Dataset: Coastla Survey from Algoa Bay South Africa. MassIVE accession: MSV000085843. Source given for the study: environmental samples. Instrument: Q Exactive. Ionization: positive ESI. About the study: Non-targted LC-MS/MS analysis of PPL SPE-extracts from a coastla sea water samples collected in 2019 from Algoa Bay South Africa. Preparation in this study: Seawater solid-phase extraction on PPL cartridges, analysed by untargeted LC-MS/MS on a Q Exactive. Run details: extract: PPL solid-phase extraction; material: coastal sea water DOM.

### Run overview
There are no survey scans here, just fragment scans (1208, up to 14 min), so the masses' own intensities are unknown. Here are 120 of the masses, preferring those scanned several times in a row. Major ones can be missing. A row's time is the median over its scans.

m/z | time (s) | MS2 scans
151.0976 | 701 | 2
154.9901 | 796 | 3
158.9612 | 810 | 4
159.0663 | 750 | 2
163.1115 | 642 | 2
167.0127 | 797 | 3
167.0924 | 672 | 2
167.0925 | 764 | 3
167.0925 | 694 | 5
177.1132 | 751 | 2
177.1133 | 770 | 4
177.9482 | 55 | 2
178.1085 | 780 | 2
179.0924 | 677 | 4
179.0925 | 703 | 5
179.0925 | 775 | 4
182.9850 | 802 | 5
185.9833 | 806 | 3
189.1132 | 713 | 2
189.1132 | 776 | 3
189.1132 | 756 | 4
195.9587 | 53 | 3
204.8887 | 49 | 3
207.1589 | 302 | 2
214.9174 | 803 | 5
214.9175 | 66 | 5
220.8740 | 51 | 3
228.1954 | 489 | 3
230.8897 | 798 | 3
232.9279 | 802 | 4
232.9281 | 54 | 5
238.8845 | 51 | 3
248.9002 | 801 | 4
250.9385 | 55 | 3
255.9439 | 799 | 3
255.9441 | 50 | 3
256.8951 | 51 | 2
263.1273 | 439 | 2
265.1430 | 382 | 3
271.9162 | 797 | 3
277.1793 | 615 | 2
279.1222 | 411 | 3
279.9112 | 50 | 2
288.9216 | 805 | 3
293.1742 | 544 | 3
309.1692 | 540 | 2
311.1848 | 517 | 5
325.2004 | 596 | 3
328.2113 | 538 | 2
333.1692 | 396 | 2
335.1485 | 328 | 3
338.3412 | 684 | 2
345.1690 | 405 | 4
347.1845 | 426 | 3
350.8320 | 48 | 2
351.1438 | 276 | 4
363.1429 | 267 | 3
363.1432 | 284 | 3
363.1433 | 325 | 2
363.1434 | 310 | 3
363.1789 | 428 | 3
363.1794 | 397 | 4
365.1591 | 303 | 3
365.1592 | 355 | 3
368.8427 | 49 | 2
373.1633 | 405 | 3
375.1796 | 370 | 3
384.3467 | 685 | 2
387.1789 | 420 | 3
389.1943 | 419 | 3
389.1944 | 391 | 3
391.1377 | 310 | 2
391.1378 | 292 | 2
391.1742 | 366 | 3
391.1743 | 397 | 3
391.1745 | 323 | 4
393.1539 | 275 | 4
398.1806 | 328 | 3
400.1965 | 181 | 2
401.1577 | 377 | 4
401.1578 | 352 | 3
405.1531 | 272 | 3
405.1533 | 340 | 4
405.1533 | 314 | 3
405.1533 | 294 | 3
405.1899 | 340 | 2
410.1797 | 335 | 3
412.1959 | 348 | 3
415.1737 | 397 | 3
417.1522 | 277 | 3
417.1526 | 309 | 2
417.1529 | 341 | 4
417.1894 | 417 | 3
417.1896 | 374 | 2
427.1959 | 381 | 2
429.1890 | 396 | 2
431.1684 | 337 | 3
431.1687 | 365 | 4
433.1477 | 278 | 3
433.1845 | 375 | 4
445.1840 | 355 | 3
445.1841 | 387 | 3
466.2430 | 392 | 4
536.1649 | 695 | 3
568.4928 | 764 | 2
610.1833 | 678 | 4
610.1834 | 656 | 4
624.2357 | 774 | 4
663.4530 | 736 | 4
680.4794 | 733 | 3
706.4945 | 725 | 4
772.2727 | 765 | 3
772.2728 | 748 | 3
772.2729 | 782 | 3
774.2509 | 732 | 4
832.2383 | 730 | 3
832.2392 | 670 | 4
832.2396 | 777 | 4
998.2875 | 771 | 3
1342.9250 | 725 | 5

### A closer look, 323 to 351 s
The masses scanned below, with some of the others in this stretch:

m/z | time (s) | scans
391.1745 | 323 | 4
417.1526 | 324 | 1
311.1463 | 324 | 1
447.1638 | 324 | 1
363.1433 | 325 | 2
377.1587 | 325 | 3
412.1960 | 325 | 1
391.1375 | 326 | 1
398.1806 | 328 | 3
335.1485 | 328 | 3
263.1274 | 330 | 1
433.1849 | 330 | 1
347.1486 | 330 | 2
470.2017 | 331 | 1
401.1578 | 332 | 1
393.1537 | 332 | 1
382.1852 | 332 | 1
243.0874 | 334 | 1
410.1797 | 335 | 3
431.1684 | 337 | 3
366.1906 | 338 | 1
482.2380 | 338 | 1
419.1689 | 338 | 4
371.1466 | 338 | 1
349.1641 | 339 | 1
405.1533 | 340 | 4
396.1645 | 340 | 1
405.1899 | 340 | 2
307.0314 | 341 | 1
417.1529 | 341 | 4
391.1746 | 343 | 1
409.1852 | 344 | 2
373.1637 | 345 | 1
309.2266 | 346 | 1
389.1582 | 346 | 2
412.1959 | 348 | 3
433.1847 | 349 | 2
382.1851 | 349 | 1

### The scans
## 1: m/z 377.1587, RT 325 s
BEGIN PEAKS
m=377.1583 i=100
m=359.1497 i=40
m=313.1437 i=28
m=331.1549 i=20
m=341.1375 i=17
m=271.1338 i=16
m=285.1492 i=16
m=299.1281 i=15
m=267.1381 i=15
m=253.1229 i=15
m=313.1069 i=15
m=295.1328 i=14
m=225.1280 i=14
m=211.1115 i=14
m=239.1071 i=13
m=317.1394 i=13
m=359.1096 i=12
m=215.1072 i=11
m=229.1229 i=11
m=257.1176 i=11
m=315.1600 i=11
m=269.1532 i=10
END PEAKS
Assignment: Ion formula C20H25O7+; adduct and structure open.
Annotated peaks:
- 211.1115 C15H15O+
- 215.1072 C14H15O2+
- 225.1280 C16H17O+
- 229.1229 C15H17O2+
- 239.1071 C16H15O2+
- 253.1229 C17H17O2+
- 257.1176 C16H17O3+
- 267.1381 C18H19O2+
- 269.1532 C18H21O2+
- 271.1338 C17H19O3+
- 285.1492 C18H21O3+ (C2H4O4 lost)
- 295.1328 C19H19O3+
- 299.1281 C18H19O4+ (C2H6O3 lost)
- 313.1069 C18H17O5+
- 313.1437 C19H21O4+ (CH2O2 + H2O lost)
- 315.1600 C19H23O4+ (CH2O3 lost)
- 317.1394 C18H21O5+ (C2H4O2 lost)
- 331.1549 C19H23O5+ (CH2O2 lost)
- 359.1497 C20H23O6+ (H2O lost)
- 377.1583 C20H25O7+ (precursor)

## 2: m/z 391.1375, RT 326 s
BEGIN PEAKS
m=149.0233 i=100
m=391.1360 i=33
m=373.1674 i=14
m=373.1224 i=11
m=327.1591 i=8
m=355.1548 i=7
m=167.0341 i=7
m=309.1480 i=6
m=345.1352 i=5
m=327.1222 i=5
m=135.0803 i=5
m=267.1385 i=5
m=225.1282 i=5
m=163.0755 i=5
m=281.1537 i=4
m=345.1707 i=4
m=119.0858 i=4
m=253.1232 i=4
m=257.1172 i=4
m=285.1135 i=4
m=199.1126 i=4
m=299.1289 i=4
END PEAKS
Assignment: Ranked ion formulas (unconfirmed): C20H23O8+ 0.82. If right, neutral C20H22O8, [M+H]+. If C20H23O8+: fragments: 345.1352 C19H21O6+, 327.1222 C19H19O5+, 267.1385 C18H19O2+, 253.1232 C17H17O2+, 225.1282 C16H17O+, 167.0341 C8H7O4+, 163.0755 C10H11O2+, 149.0233 C8H5O3+, 135.0803 C9H11O+, 119.0858 C9H11+. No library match.

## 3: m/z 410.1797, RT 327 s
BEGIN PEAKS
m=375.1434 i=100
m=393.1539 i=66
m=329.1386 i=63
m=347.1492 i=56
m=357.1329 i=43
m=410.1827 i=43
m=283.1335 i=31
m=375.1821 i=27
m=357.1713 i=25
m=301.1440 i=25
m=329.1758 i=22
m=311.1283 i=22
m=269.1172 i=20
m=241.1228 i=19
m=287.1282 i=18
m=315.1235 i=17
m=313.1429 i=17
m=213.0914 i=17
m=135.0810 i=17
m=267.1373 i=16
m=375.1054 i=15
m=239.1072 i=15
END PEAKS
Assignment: C20H28NO8+; most likely C20H24O8 as [M+NH4]+. No structure assigned.
Annotated peaks:
- 135.0810 C9H11O+
- 213.0914 C14H13O2+
- 241.1228 C16H17O2+
- 269.1172 C17H17O3+
- 283.1335 C18H19O3+
- 287.1282 C17H19O4+
- 301.1440 C18H21O4+
- 311.1283 C19H19O4+
- 313.1429 C19H21O4+
- 315.1235 C18H19O5+
- 329.1386 C19H21O5+
- 347.1492 C19H23O6+ (CH5NO2 lost)
- 357.1329 C20H21O6+ (2 H2O + NH3 lost)
- 375.1434 C20H23O7+ (H2O + NH3 lost)
- 393.1539 C20H25O8+ (NH3 lost)
- 410.1827 C20H28NO8+ (precursor)

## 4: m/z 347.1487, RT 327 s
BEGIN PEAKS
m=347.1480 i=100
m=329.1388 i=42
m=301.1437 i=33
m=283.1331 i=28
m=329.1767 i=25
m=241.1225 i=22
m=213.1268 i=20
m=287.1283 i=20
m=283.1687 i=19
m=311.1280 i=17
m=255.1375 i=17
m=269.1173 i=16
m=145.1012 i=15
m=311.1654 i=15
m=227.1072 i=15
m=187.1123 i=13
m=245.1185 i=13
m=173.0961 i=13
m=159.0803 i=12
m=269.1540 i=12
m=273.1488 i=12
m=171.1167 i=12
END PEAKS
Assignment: Ion formula C19H23O6+; adduct and structure open.
Annotated peaks:
- 145.1012 C11H13+
- 159.0803 C11H11O+
- 171.1167 C13H15+
- 173.0961 C12H13O+
- 187.1123 C13H15O+
- 227.1072 C15H15O2+
- 241.1225 C16H17O2+
- 245.1185 C15H17O3+
- 255.1375 C17H19O2+ (C2H4O4 lost)
- 269.1173 C17H17O3+ (C2H6O3 lost)
- 269.1540 C18H21O2+ (CH2O4 lost)
- 273.1488 C17H21O3+ (C2H2O3 lost)
- 283.1331 C18H19O3+ (CH2O2 + H2O lost)
- 287.1283 C17H19O4+ (C2H4O2 lost)
- 301.1437 C18H21O4+ (CH2O2 lost)
- 311.1280 C19H19O4+ (2 H2O lost)
- 329.1388 C19H21O5+ (H2O lost)
- 347.1480 C19H23O6+ (precursor)

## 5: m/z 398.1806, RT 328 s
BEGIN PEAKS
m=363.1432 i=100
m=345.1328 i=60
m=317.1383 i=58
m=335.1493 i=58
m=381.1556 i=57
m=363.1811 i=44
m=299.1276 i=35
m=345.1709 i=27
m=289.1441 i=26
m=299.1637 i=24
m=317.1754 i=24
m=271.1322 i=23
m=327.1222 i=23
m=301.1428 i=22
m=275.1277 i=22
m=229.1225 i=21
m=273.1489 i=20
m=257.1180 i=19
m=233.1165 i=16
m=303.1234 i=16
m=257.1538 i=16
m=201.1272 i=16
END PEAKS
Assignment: C19H28NO8+; most likely C19H24O8 as [M+NH4]+. No structure assigned.
Annotated peaks:
- 201.1272 C14H17O+
- 229.1225 C15H17O2+
- 257.1180 C16H17O3+
- 257.1538 C17H21O2+
- 273.1489 C17H21O3+
- 275.1277 C16H19O4+
- 289.1441 C17H21O4+
- 299.1276 C18H19O4+
- 303.1234 C17H19O5+
- 317.1383 C18H21O5+
- 327.1222 C19H19O5+
- 335.1493 C18H23O6+ (CH5NO2 lost)
- 345.1328 C19H21O6+ (2 H2O + NH3 lost)
- 363.1432 C19H23O7+ (H2O + NH3 lost)
- 381.1556 C19H25O8+ (NH3 lost)

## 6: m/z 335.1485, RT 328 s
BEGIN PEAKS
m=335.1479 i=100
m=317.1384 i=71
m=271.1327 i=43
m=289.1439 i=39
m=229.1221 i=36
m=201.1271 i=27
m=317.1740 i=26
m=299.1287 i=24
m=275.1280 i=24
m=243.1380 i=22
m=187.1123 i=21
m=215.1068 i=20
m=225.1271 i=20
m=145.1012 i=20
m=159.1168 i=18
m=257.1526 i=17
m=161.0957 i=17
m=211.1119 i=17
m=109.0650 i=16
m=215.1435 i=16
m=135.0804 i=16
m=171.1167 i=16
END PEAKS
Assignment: Ion formula C18H23O6+; adduct and structure open.
Annotated peaks:
- 109.0650 C7H9O+
- 135.0804 C9H11O+
- 145.1012 C11H13+
- 159.1168 C12H15+
- 161.0957 C11H13O+
- 171.1167 C13H15+
- 187.1123 C13H15O+
- 201.1271 C14H17O+
- 211.1119 C15H15O+
- 215.1068 C14H15O2+
- 215.1435 C15H19O+
- 225.1271 C16H17O+
- 229.1221 C15H17O2+
- 243.1380 C16H19O2+ (C2H4O4 lost)
- 271.1327 C17H19O3+ (CH2O2 + H2O lost)
- 275.1280 C16H19O4+ (C2H4O2 lost)
- 289.1439 C17H21O4+ (CH2O2 lost)
- 299.1287 C18H19O4+ (2 H2O lost)
- 317.1384 C18H21O5+ (H2O lost)
- 335.1479 C18H23O6+ (precursor)

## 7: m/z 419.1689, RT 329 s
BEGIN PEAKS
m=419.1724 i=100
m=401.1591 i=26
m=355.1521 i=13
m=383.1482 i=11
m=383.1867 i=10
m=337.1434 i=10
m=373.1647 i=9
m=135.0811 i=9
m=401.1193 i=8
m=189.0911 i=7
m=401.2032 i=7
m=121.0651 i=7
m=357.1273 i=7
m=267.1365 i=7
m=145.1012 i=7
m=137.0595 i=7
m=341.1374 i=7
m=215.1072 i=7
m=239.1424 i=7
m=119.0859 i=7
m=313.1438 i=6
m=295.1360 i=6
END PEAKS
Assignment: Ion formula C22H27O8+; adduct and structure open.
Annotated peaks:
- 119.0859 C9H11+
- 121.0651 C8H9O+
- 135.0811 C9H11O+
- 137.0595 C8H9O2+
- 145.1012 C11H13+
- 189.0911 C12H13O2+
- 215.1072 C14H15O2+
- 313.1438 C19H21O4+
- 337.1434 C21H21O4+
- 373.1647 C21H25O6+ (CH2O2 lost)
- 383.1482 C22H23O6+ (2 H2O lost)
- 401.1591 C22H25O7+ (H2O lost)
- 419.1724 C22H27O8+ (precursor)

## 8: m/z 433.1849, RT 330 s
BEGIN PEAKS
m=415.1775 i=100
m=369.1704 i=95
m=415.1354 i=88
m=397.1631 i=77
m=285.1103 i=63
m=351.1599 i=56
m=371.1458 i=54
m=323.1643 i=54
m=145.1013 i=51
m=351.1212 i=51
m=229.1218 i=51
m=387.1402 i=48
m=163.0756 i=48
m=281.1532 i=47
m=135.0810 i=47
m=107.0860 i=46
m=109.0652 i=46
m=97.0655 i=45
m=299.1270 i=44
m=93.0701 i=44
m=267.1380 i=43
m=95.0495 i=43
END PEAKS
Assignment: Ion formula C23H29O8+; adduct and structure open.
Annotated peaks:
- 93.0701 C7H9+
- 95.0495 C6H7O+
- 97.0655 C6H9O+
- 107.0860 C8H11+
- 109.0652 C7H9O+
- 135.0810 C9H11O+
- 145.1013 C11H13+
- 163.0756 C10H11O2+
- 229.1218 C15H17O2+
- 267.1380 C18H19O2+
- 281.1532 C19H21O2+
- 323.1643 C21H23O3+
- 351.1599 C22H23O4+
- 369.1704 C22H25O5+ (CH2O2 + H2O lost)
- 415.1775 C23H27O7+ (H2O lost)

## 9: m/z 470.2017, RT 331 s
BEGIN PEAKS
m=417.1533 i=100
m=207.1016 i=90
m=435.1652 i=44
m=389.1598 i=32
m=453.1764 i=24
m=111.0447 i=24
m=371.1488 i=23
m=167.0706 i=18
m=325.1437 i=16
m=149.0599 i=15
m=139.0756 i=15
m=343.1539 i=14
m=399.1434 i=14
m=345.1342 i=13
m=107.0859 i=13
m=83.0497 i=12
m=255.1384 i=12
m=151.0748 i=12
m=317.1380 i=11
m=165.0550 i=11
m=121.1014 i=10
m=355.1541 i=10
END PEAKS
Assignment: C22H32NO10+; most likely C22H28O10 as [M+NH4]+. No structure assigned.
Annotated peaks:
- 83.0497 C5H7O+
- 107.0859 C8H11+
- 111.0447 C6H7O2+
- 121.1014 C9H13+
- 139.0756 C8H11O2+
- 149.0599 C9H9O2+
- 151.0748 C9H11O2+
- 165.0550 C9H9O3+
- 167.0706 C9H11O3+
- 207.1016 C12H15O3+
- 255.1384 C17H19O2+
- 317.1380 C18H21O5+
- 325.1437 C20H21O4+
- 343.1539 C20H23O5+
- 345.1342 C19H21O6+
- 355.1541 C21H23O5+
- 371.1488 C21H23O6+
- 389.1598 C21H25O7+
- 399.1434 C22H23O7+
- 435.1652 C22H27O9+ (H2O + NH3 lost)
- 453.1764 C22H29O10+ (NH3 lost)

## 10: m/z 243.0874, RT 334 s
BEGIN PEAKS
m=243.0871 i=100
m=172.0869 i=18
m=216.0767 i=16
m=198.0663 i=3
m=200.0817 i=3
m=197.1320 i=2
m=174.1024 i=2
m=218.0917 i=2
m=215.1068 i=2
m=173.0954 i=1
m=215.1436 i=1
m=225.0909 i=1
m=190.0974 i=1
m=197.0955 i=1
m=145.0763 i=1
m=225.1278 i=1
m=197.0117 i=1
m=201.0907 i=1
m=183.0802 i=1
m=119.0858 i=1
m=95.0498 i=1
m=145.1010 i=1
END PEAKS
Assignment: [M+H]+ of C12H10N4O2. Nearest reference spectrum lumichrome, c12cc(C)c(C)cc1nc1[nH]c(=O)[nH]c(=O)c1n2; the fit is partial, so an isomer is as likely. Compound class: Organoheterocyclic compounds > Pteridines and derivatives.
Annotated peaks:
- 145.0763 C9H9N2+ (C3H2N2O2 lost)
- 172.0869 C10H10N3+ (C2HNO2 lost)
- 198.0663 C11H8N3O+ (CH3NO lost)
- 200.0817 C11H10N3O+ (HNCO lost)
- 216.0767 C11H10N3O2+ (HCN lost)
- 243.0871 C12H11N4O2+ (precursor)

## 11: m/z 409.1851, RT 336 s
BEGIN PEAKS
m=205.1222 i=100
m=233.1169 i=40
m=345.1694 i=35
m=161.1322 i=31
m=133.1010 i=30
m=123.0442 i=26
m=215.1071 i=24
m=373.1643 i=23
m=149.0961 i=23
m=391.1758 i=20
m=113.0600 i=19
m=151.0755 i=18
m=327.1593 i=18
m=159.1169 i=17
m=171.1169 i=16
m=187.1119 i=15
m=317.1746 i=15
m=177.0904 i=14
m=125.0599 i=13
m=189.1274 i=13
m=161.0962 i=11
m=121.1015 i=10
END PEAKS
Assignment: C21H29O8+; most likely C21H28O8 as [M+H]+. No structure assigned.
Annotated peaks:
- 113.0600 C6H9O2+
- 121.1015 C9H13+
- 123.0442 C7H7O2+
- 125.0599 C7H9O2+
- 133.1010 C10H13+
- 149.0961 C10H13O+
- 151.0755 C9H11O2+
- 159.1169 C12H15+
- 161.0962 C11H13O+
- 161.1322 C12H17+
- 171.1169 C13H15+
- 187.1119 C13H15O+
- 189.1274 C13H17O+
- 205.1222 C13H17O2+
- 215.1071 C14H15O2+
- 233.1169 C14H17O3+
- 317.1746 C19H25O4+ (C2H4O4 lost)
- 327.1593 C20H23O4+
- 345.1694 C20H25O5+ (CH2O2 + H2O lost)
- 373.1643 C21H25O6+ (2 H2O lost)
- 391.1758 C21H27O7+ (H2O lost)

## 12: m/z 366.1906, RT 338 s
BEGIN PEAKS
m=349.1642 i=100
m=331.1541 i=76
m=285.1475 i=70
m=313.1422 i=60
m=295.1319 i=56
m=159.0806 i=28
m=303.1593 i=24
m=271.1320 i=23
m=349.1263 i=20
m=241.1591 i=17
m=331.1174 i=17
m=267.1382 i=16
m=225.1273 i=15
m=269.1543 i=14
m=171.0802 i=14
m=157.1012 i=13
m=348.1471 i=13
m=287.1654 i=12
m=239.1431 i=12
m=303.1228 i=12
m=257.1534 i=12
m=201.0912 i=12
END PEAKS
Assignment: C19H28NO6+; most likely C19H24O6 as [M+NH4]+. No structure assigned.
Annotated peaks:
- 157.1012 C12H13+
- 159.0806 C11H11O+
- 171.0802 C12H11O+
- 201.0912 C13H13O2+
- 225.1273 C16H17O+
- 239.1431 C17H19O+
- 241.1591 C17H21O+
- 257.1534 C17H21O2+
- 267.1382 C18H19O2+
- 269.1543 C18H21O2+
- 287.1654 C18H23O3+ (CH5NO3 lost)
- 303.1228 C17H19O5+
- 303.1593 C18H23O4+ (CH5NO2 lost)
- 331.1541 C19H23O5+ (H2O + NH3 lost)
- 349.1642 C19H25O6+ (NH3 lost)
Possible structures for C19H24O6 [M+NH4]+ (probability):
- 10% C=C(C)C1CC=C2C(=O)OC(CC3(C)CC(=O)C(CC(=O)C1)O3)C2O
- 8% Abyssomicin I, CC1CCC(=O)C2=C3OC4(C)C(C)CC3(OC2=O)C(C=CC1O)C4O
- 82% other

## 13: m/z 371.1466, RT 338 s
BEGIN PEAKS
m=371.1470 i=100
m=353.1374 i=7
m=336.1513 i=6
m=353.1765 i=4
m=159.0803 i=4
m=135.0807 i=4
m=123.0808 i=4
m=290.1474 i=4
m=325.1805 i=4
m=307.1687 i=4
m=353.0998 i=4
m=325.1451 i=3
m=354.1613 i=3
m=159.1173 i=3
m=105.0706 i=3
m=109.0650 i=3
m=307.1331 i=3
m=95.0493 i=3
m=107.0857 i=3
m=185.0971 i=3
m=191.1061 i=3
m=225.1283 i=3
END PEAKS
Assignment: Comes out with scan 12, and together they fit one molecule, C19H24O6, as [M+NH4]+ there and [M+Na]+ here. That would make the ion C19H24NaO6+.
Annotated peaks:
- 95.0493 C6H7O+
- 105.0706 C8H9+
- 107.0857 C8H11+
- 109.0650 C7H9O+
- 123.0808 C8H11O+
- 135.0807 C9H11O+
- 159.0803 C11H11O+
- 159.1173 C12H15+
- 185.0971 C13H13O+
- 225.1283 C16H17O+
- 353.1374 C19H22NaO5+ (H2O lost)
- 371.1470 C19H24NaO6+ (precursor)

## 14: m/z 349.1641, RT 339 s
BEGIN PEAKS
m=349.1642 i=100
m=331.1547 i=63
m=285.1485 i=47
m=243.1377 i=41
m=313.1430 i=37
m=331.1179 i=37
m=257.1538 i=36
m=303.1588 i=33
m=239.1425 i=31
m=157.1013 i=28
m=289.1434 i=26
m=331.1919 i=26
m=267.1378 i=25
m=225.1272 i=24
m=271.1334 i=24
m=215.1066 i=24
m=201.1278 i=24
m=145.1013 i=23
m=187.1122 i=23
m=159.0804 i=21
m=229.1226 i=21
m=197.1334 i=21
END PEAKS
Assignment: Ion formula C19H25O6+; adduct and structure open.
Annotated peaks:
- 145.1013 C11H13+
- 157.1013 C12H13+
- 159.0804 C11H11O+
- 187.1122 C13H15O+
- 197.1334 C15H17+
- 201.1278 C14H17O+
- 215.1066 C14H15O2+
- 225.1272 C16H17O+
- 229.1226 C15H17O2+
- 239.1425 C17H19O+
- 243.1377 C16H19O2+
- 257.1538 C17H21O2+ (C2H4O4 lost)
- 267.1378 C18H19O2+
- 271.1334 C17H19O3+ (C2H6O3 lost)
- 285.1485 C18H21O3+ (CH2O2 + H2O lost)
- 289.1434 C17H21O4+ (C2H4O2 lost)
- 303.1588 C18H23O4+ (CH2O2 lost)
- 313.1430 C19H21O4+ (2 H2O lost)
- 331.1547 C19H23O5+ (H2O lost)
- 349.1642 C19H25O6+ (precursor)

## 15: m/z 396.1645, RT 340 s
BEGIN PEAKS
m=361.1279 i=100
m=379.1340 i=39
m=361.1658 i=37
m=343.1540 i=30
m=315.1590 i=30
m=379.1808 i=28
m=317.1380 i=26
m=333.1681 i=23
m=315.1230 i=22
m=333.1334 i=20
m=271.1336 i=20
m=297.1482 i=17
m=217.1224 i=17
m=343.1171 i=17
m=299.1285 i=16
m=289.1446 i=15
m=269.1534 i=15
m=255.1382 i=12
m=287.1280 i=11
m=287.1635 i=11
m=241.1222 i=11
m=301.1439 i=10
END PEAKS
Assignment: C19H26NO8+; most likely C19H22O8 as [M+NH4]+. No structure assigned.
Annotated peaks:
- 217.1224 C14H17O2+
- 241.1222 C16H17O2+
- 255.1382 C17H19O2+
- 269.1534 C18H21O2+
- 271.1336 C17H19O3+
- 287.1280 C17H19O4+
- 289.1446 C17H21O4+
- 299.1285 C18H19O4+
- 301.1439 C18H21O4+ (CH5NO4 lost)
- 315.1230 C18H19O5+
- 317.1380 C18H21O5+ (CH5NO3 lost)
- 333.1334 C18H21O6+ (CH5NO2 lost)
- 343.1171 C19H19O6+ (2 H2O + NH3 lost)
- 361.1279 C19H21O7+ (H2O + NH3 lost)

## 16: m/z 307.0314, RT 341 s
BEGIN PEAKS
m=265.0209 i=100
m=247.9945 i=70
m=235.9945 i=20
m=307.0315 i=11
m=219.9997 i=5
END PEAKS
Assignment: Ion formula probably C12H11N4O2S2+.
Annotated peaks:
- 219.9997 C9H6N3S2+ (C3H5NO2 lost)
- 235.9945 C9H6N3OS2+ (C3H5NO lost)
- 247.9945 C10H6N3OS2+ (C2H5NO lost)
- 265.0209 C10H9N4OS2+ (C2H2O lost)
- 307.0315 C12H11N4O2S2+ (precursor)

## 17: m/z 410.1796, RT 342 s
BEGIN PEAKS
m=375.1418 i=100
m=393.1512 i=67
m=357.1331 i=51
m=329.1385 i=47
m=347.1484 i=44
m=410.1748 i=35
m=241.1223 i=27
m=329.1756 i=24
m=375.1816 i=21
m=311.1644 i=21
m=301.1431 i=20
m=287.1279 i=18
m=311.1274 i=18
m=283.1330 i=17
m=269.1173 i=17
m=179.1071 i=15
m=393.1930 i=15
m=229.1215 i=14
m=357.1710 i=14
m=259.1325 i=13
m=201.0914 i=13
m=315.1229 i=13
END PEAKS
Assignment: C20H28NO8+; most likely C20H24O8 as [M+NH4]+. No structure assigned.
Annotated peaks:
- 179.1071 C11H15O2+
- 201.0914 C13H13O2+
- 241.1223 C16H17O2+
- 259.1325 C16H19O3+
- 269.1173 C17H17O3+
- 283.1330 C18H19O3+
- 287.1279 C17H19O4+
- 301.1431 C18H21O4+
- 311.1274 C19H19O4+
- 315.1229 C18H19O5+
- 329.1385 C19H21O5+
- 347.1484 C19H23O6+ (CH5NO2 lost)
- 357.1331 C20H21O6+ (2 H2O + NH3 lost)

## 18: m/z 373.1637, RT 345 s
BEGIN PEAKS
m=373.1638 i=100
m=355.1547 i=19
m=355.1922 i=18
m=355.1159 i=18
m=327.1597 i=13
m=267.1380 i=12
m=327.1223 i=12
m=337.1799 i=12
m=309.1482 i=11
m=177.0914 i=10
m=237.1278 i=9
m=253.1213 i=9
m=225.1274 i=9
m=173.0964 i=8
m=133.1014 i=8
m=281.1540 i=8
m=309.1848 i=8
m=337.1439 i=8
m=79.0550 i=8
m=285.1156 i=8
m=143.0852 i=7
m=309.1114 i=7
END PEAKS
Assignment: Ion formula C21H25O6+; adduct and structure open.
Annotated peaks:
- 79.0550 C6H7+
- 133.1014 C10H13+
- 143.0852 C11H11+
- 173.0964 C12H13O+
- 177.0914 C11H13O2+
- 225.1274 C16H17O+
- 237.1278 C17H17O+
- 267.1380 C18H19O2+
- 281.1540 C19H21O2+ (C2H4O4 lost)
- 309.1482 C20H21O3+ (CH2O2 + H2O lost)
- 327.1223 C19H19O5+ (C2H6O lost)
- 327.1597 C20H23O4+ (CH2O2 lost)
- 337.1439 C21H21O4+ (2 H2O lost)
- 355.1547 C21H23O5+ (H2O lost)
- 373.1638 C21H25O6+ (precursor)

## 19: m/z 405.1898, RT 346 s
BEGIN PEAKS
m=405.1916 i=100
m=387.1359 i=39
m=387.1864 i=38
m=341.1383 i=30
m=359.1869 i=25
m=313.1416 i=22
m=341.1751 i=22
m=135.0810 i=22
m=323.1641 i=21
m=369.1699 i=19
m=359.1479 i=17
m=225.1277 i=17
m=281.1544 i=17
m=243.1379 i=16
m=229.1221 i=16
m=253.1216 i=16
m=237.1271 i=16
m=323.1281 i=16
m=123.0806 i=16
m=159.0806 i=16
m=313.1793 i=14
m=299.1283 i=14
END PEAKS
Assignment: C22H29O7+; most likely C22H28O7 as [M+H]+. No structure assigned.
Annotated peaks:
- 123.0806 C8H11O+
- 135.0810 C9H11O+
- 159.0806 C11H11O+
- 225.1277 C16H17O+
- 229.1221 C15H17O2+
- 237.1271 C17H17O+
- 243.1379 C16H19O2+
- 281.1544 C19H21O2+
- 299.1283 C18H19O4+
- 313.1793 C20H25O3+ (C2H4O4 lost)
- 323.1281 C20H19O4+
- 323.1641 C21H23O3+
- 341.1383 C20H21O5+
- 341.1751 C21H25O4+ (CH2O2 + H2O lost)
- 359.1869 C21H27O5+ (CH2O2 lost)
- 369.1699 C22H25O5+ (2 H2O lost)
- 405.1916 C22H29O7+ (precursor)

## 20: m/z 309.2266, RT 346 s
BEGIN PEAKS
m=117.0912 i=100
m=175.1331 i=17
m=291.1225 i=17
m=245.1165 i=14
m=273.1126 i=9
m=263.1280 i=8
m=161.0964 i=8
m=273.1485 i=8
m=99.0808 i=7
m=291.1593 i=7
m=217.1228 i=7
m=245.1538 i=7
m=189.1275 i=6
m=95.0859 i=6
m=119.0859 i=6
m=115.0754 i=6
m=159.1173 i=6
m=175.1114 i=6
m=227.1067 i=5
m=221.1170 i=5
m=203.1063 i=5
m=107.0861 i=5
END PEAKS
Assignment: C15H33O6+; most likely C15H32O6 as [M+H]+. No structure assigned.
Annotated peaks:
- 95.0859 C7H11+
- 99.0808 C6H11O+
- 107.0861 C8H11+
- 115.0754 C6H11O2+
- 117.0912 C6H13O2+
- 119.0859 C9H11+
- 159.1173 C12H15+
- 161.0964 C11H13O+
- 175.1331 C9H19O3+

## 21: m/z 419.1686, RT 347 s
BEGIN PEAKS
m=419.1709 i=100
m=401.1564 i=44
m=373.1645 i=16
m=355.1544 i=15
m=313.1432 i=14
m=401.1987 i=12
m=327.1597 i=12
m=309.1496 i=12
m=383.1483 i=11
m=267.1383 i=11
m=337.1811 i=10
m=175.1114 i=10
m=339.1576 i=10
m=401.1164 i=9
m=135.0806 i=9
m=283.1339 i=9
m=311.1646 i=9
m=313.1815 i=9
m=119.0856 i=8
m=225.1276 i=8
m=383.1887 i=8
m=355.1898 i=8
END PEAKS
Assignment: Ion formula probably C22H27O8+.
Annotated peaks:
- 119.0856 C9H11+
- 135.0806 C9H11O+
- 175.1114 C12H15O+
- 225.1276 C16H17O+
- 267.1383 C18H19O2+
- 283.1339 C18H19O3+
- 309.1496 C20H21O3+
- 311.1646 C20H23O3+
- 313.1432 C19H21O4+
- 313.1815 C20H25O3+
- 327.1597 C20H23O4+ (C2H4O4 lost)
- 355.1544 C21H23O5+ (CH2O2 + H2O lost)
- 373.1645 C21H25O6+ (CH2O2 lost)
- 383.1483 C22H23O6+ (2 H2O lost)
- 419.1709 C22H27O8+ (precursor)

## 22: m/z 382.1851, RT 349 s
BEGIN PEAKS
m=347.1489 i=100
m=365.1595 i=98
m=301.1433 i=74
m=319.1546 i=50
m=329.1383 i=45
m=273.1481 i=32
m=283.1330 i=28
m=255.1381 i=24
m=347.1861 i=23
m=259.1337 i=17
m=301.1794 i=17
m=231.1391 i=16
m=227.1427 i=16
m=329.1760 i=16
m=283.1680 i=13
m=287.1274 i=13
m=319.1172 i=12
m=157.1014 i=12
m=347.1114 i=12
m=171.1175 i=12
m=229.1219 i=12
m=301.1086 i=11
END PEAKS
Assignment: C19H28NO7+; most likely C19H24O7 as [M+NH4]+. No structure assigned.
Annotated peaks:
- 157.1014 C12H13+
- 171.1175 C13H15+
- 227.1427 C16H19O+
- 229.1219 C15H17O2+
- 231.1391 C15H19O2+
- 255.1381 C17H19O2+
- 259.1337 C16H19O3+
- 273.1481 C17H21O3+
- 283.1330 C18H19O3+
- 287.1274 C17H19O4+
- 301.1086 C17H17O5+
- 301.1433 C18H21O4+
- 319.1172 C17H19O6+
- 319.1546 C18H23O5+ (CH5NO2 lost)
- 329.1383 C19H21O5+ (2 H2O + NH3 lost)
- 347.1489 C19H23O6+ (H2O + NH3 lost)
- 365.1595 C19H25O7+ (NH3 lost)

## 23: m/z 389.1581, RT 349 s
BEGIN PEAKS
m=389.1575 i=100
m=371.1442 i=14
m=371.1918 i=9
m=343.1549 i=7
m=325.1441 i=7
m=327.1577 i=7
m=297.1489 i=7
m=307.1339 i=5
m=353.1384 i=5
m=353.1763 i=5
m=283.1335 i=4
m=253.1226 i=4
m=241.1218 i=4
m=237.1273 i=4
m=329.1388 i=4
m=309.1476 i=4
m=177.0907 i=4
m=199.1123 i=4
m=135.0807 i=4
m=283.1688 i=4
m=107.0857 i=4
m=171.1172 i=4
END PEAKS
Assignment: Losses from the precursor: 2 H2O to 353.1384, CH2O2 to 343.1549, C2H4O2 to 329.1388, CH2O2 + H2O to 325.1441. Fragments with one fitting formula: 171.1172 C13H15+, 135.0807 C9H11O+, 107.0857 C8H11+. No formula scored well. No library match.

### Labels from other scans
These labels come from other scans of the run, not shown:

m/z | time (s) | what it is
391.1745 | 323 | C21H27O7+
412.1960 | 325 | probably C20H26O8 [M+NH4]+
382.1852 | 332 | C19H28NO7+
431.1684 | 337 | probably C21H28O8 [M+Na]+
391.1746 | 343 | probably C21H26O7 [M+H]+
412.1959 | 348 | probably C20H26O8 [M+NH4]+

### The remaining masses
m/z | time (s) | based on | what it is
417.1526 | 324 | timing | probably [M+Na]+ of the molecule that gives 412.1960 (C20H26O8)
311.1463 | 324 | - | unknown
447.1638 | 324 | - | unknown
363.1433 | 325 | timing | probably [M+H-H2O]+ of the molecule that gives 398.1806 (C19H24O8)
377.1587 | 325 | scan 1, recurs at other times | C20H25O7+ (perhaps background, or a peak's tail)
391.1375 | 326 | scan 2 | unknown
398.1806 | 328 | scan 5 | probably C19H24O8 [M+NH4]+
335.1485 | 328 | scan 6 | C18H23O6+
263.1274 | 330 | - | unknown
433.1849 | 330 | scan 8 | C23H29O8+
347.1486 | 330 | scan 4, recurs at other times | C19H23O6+ (perhaps background, or a peak's tail)
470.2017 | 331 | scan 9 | probably C22H28O10 [M+NH4]+
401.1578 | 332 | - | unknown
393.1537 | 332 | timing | probably [M+H]+ of the molecule that gives 410.1797 (C20H24O8)
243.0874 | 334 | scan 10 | tentatively lumichrome or an isomer, C12H10N4O2 [M+H]+
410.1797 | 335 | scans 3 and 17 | probably C20H24O8 [M+NH4]+
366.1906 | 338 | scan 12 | probably C19H24O6 [M+NH4]+
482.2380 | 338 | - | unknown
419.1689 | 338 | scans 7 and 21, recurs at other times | C22H27O8+ (perhaps background, or a peak's tail)
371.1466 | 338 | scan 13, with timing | probably [M+Na]+ of the molecule that gives 366.1906 (C19H24O6)
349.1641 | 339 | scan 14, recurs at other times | C19H25O6+ (perhaps background, or a peak's tail)
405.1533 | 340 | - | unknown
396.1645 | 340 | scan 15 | probably C19H22O8 [M+NH4]+
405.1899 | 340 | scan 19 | probably C22H28O7 [M+H]+
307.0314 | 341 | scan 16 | tentatively C12H11N4O2S2+
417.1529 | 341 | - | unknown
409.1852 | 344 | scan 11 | probably C21H28O8 [M+H]+
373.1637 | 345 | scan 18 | C21H25O6+
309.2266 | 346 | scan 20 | probably C15H32O6 [M+H]+
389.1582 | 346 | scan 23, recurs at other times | unknown (perhaps background, or a peak's tail)
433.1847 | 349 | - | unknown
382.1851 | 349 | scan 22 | probably C19H24O7 [M+NH4]+

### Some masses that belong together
- At 325 s, 2 masses probably come from one molecule, C20H26O8: 412.1960 [M+NH4]+ and 417.1526 [M+Na]+.
- At 328 s, 2 masses probably come from one molecule, C19H24O8: 398.1806 [M+NH4]+ and 363.1433 [M+H-H2O]+.
- At 335 s, 2 masses probably come from one molecule, C20H24O8: 410.1797 [M+NH4]+ and 393.1537 [M+H]+.
- At 338 s, 2 masses probably come from one molecule, C19H24O6: 366.1906 [M+NH4]+ and 371.1466 [M+Na]+.